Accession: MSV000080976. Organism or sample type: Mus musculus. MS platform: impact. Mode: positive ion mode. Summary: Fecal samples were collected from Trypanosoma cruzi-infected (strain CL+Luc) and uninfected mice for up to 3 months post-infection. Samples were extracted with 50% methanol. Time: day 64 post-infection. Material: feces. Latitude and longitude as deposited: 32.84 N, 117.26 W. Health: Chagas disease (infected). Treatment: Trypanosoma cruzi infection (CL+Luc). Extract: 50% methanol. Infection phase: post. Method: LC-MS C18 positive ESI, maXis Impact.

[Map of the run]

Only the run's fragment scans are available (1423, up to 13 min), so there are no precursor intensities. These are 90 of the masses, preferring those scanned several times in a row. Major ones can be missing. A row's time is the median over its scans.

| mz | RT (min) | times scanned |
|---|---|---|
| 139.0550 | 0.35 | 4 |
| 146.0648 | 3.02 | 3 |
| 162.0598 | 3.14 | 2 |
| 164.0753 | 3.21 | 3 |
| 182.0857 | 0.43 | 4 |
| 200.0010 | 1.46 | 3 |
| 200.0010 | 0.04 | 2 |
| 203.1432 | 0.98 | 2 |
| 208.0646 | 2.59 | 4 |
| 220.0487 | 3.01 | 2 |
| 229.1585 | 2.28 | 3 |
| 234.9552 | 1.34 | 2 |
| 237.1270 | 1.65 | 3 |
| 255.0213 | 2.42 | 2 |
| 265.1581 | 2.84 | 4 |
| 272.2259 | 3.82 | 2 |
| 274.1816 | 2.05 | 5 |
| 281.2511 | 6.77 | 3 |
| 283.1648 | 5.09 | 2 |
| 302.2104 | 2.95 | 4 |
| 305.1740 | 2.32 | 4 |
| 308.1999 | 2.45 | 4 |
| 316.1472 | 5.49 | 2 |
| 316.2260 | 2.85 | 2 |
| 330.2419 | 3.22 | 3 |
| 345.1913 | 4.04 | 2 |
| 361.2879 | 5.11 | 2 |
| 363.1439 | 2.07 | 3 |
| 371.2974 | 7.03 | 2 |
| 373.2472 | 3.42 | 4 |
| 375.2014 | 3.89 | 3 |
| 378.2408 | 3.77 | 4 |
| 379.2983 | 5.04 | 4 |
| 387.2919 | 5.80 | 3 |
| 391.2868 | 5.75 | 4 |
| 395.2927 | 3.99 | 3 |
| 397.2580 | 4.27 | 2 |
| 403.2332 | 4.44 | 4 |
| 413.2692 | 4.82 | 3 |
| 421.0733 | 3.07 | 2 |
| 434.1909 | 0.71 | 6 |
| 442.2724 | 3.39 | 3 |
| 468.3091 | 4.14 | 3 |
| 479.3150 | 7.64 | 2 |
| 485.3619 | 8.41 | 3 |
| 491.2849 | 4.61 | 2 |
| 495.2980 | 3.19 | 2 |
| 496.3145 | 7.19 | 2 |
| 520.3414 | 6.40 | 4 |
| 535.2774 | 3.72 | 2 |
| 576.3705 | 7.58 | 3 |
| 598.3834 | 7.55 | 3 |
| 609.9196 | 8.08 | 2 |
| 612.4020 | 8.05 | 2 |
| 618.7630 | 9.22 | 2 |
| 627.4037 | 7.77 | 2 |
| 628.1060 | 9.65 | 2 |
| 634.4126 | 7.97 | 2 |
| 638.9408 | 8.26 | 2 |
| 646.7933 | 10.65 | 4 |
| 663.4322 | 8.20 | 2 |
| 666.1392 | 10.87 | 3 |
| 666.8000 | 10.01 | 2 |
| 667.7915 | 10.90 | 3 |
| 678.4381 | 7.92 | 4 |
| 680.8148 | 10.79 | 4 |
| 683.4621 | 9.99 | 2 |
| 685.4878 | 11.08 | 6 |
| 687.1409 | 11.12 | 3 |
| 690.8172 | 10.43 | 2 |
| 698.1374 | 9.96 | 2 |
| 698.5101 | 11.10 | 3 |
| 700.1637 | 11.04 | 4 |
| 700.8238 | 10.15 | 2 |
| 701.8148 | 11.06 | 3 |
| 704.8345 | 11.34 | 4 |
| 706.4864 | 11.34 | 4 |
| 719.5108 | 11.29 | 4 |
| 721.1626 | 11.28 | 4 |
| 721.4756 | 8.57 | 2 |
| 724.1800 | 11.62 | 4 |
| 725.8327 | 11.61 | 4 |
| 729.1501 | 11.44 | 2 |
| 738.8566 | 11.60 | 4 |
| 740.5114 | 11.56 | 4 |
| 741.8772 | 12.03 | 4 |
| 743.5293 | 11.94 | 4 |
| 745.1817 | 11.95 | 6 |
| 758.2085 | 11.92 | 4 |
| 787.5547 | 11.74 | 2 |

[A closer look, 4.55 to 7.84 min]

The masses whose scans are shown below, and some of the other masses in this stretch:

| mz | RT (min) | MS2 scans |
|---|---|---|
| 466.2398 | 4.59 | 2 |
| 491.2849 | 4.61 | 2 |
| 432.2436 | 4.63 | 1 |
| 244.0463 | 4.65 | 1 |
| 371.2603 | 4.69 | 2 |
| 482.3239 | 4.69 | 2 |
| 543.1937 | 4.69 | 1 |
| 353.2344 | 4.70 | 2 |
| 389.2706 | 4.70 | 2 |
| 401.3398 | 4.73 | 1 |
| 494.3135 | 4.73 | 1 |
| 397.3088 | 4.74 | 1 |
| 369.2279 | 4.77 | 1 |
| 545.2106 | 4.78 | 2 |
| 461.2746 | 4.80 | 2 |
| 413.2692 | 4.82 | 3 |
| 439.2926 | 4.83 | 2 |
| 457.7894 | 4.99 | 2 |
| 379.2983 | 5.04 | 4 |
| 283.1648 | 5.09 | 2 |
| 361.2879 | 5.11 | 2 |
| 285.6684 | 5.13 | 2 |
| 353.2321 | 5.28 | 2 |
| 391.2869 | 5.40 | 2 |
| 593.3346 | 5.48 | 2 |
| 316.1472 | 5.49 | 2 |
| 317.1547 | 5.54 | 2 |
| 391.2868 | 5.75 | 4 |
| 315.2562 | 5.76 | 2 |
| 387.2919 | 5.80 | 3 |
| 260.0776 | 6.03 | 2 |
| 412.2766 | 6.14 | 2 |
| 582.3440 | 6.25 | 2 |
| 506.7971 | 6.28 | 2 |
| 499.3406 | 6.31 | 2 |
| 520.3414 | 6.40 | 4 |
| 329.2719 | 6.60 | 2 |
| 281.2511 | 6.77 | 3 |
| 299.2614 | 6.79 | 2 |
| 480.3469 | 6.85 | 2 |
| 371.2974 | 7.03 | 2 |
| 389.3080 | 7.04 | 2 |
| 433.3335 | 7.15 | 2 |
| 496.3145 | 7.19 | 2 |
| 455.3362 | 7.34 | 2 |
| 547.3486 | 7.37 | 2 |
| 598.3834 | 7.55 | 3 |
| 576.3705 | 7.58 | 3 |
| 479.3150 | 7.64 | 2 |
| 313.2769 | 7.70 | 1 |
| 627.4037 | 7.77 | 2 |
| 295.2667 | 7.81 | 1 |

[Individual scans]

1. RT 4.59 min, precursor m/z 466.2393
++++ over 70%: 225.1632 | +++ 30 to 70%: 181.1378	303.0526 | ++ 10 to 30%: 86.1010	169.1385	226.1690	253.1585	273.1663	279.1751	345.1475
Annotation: C23H36N3O5S+; most likely C23H35N3O5S as [M+H]+. No structure assigned. Confidence 0.85.

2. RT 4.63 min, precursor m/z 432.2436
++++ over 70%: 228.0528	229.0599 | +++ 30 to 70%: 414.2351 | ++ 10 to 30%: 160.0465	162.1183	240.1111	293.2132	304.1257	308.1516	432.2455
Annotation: Neutral losses: H2O to 414.2351. No confident formula. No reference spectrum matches.

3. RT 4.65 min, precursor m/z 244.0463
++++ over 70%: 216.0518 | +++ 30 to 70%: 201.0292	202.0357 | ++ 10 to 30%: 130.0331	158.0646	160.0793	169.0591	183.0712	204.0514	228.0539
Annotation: Neutral losses: CO to 216.0518, C2H2O to 202.0357. Tentative formulas, best first: C10H14NO2S2+, score 0.75. Top candidate: [M+H]+ of C10H13NO2S2. Assuming C10H14NO2S2+: assigned product ions: 216.0518 C9H14NOS2+, 202.0357 C8H12NOS2+, 158.0646 C7H12NOS+, 130.0331 C5H8NOS+. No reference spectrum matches.

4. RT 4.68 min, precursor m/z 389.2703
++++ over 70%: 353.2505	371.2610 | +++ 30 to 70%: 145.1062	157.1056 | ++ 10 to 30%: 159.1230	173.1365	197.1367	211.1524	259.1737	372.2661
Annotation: C24H37O4+; most likely C24H36O4 as [M+H]+. No structure assigned. Some main peaks are unassigned, so the spectrum may be mixed.

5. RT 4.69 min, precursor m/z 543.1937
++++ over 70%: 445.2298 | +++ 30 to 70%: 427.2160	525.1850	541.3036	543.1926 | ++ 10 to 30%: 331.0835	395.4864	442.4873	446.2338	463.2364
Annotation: Neutral losses: H2O to 525.1850, SO3 to 463.2364. No confident formula. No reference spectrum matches.

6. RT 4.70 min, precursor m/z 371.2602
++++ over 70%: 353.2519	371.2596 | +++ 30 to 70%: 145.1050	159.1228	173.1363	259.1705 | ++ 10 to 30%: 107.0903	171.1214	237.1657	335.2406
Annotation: Comes out with scan 4, and together they fit one molecule, C24H36O4, as [M+H]+ there and [M+H-H2O]+ here. So this ion is probably C24H35O3+.

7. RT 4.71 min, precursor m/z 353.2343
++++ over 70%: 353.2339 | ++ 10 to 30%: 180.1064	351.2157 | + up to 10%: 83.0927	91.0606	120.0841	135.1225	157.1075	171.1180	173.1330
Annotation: Composition C20H33O5+; not identified further. This scan alone may not settle the call.

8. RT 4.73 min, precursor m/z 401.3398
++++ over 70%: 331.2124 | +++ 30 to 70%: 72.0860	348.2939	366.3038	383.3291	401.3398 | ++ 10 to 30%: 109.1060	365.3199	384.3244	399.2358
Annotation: Tentative composition C22H45N2O4+. This scan alone may not settle the call.

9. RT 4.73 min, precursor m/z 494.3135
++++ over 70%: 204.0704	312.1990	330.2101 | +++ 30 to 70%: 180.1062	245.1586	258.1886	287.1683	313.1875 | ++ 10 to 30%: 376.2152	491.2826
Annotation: Tentative composition C27H44NO7+. The call may need more than this one scan.

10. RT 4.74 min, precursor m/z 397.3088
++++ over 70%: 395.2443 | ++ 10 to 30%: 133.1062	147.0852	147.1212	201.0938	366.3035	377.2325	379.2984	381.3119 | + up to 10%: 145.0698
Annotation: Tentative composition C27H41O2+. This scan alone may not settle the call. Some main peaks are unassigned, so the spectrum may be mixed.

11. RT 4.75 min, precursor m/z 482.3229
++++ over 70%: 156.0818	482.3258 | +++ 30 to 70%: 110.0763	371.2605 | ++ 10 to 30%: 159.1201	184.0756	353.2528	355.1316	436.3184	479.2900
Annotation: Neutral losses: CH2O2 to 436.3184. Small ions: 156.0818 C11H10N+. No confident formula. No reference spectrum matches.

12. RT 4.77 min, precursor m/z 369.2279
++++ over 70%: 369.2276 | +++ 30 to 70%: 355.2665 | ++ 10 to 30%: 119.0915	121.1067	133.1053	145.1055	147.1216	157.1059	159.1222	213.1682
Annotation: Tentative composition C18H34NaO6+. This ion alone may not settle the call. Some main peaks are unassigned, so the spectrum may be mixed.

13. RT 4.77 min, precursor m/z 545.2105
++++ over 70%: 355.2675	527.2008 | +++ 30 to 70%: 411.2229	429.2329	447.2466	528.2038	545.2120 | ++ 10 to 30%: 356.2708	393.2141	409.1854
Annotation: Neutral losses: H2O to 527.2008. No confident formula. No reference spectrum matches.

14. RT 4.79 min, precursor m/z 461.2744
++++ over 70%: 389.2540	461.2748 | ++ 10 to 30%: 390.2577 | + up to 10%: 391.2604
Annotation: [M+Na]+ of C21H42O9; a weak lead is CCCCCCOCCOCCOCCOCCOCCOCCOCCC(=O)O or something close to it. Confidence 0.51. Likely class: Carboxylic acids and derivatives.
Possible structures for C21H42O9 [M+Na]+ (probability): 38% CCCCCCOCCOCCOCCOCCOCCOCCOCCC(=O)O | 17% CC(O)COC(C)COC(C)COC(C)COC(C)COC(C)COCCC(=O)O | 3% CC(O)COC(C)COC(C)COC(C)COC(C)COC(C)COC(C)C(=O)O (in silico) | 42% something else

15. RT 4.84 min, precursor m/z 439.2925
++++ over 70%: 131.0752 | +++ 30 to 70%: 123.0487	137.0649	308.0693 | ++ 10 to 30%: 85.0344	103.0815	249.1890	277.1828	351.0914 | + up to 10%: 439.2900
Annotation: Elutes with scan 14, and the two masses fit one molecule, C21H42O9, as [M+Na]+ there and [M+H]+ here. So this ion is probably C21H43O9+.

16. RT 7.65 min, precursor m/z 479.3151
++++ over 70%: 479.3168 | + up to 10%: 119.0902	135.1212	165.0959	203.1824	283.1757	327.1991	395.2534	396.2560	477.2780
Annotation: Tentative composition C29H44NaO4+. This scan alone may not settle the call.

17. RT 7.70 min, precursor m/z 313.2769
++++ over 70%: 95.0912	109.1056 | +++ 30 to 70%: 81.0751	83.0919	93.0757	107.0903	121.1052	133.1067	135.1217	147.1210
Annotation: Tentative composition C19H37O3+. This scan alone may not settle the call. Some main peaks are unassigned, so the spectrum may be mixed.

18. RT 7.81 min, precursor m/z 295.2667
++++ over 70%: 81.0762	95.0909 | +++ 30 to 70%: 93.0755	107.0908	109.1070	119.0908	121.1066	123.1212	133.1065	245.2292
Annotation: Tentative composition C19H35O2+. Some main peaks are unassigned, so the spectrum may be mixed.

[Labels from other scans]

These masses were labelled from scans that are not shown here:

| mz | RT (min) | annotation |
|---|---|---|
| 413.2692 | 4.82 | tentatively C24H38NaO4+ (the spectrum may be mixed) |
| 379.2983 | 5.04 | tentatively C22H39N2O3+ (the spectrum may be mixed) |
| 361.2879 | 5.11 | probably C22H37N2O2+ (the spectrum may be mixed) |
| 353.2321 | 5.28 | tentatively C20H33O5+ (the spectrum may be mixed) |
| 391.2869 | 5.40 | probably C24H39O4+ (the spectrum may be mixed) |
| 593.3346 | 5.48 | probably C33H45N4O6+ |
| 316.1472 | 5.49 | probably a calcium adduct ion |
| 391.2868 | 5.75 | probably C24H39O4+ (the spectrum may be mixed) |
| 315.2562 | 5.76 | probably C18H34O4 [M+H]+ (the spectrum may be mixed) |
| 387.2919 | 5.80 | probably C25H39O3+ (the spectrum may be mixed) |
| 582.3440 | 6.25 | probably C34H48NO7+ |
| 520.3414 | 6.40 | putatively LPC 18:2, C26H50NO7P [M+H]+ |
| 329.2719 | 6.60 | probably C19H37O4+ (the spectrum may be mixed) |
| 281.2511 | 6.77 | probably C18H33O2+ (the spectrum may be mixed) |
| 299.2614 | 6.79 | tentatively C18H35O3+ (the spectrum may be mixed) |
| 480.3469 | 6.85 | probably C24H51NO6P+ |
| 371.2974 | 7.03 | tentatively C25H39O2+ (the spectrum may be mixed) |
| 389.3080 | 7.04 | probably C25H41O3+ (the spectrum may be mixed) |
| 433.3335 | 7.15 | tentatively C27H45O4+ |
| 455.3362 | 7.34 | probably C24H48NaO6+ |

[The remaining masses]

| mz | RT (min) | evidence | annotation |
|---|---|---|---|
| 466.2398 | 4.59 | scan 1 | probably C23H35N3O5S [M+H]+ |
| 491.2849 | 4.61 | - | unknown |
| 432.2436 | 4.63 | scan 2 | unknown |
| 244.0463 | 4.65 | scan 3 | unknown |
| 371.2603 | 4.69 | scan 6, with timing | probably [M+H-H2O]+ of the molecule that gives 389.2706 (C24H36O4) |
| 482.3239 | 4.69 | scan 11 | unknown |
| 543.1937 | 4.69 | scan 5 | unknown |
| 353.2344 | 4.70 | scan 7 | probably C20H33O5+ |
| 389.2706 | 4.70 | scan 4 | probably C24H36O4 [M+H]+ (the spectrum may be mixed) |
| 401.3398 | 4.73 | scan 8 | tentatively C22H45N2O4+ |
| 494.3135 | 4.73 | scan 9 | tentatively C27H44NO7+ |
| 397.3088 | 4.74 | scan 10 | tentatively C27H41O2+ (the spectrum may be mixed) |
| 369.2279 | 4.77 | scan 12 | tentatively C18H34NaO6+ (the spectrum may be mixed) |
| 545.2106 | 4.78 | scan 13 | unknown |
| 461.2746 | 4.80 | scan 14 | tentatively CCCCCCOCCOCCOCCOCCOCCOCCOCCC(=O)O or an isomer, C21H42O9 [M+Na]+, usually a lab contaminant |
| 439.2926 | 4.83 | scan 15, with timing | probably [M+H]+ of the molecule that gives 461.2746 (tentatively CCCCCCOCCOCCOCCOCCOCCOCCOCCC(=O)O or an isomer), usually a lab contaminant |
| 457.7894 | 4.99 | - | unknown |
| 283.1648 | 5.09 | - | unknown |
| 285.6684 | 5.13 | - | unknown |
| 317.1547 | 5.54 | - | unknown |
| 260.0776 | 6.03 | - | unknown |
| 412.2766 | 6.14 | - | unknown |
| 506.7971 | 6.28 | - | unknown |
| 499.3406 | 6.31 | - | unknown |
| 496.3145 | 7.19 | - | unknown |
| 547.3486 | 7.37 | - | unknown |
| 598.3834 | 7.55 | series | probably an ethoxylated polymer, one of a series 44.026 Da apart in neutral mass |
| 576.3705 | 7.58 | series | probably an ethoxylated polymer, one of a series 44.026 Da apart in neutral mass |
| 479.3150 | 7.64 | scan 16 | tentatively C29H44NaO4+ |
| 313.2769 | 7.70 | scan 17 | tentatively C19H37O3+ (the spectrum may be mixed) |
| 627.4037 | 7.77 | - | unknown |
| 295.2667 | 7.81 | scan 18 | tentatively C19H35O2+ (the spectrum may be mixed) |

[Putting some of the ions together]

- At 4.70 min, 2 masses probably come from one molecule, C24H36O4: 389.2706 [M+H]+ and 371.2603 [M+H-H2O]+.
- At 4.80 min, 2 masses probably come from one molecule, tentatively CCCCCCOCCOCCOCCOCCOCCOCCOCCC(=O)O or an isomer (C21H42O9), usually a lab contaminant: 461.2746 [M+Na]+ and 439.2926 [M+H]+.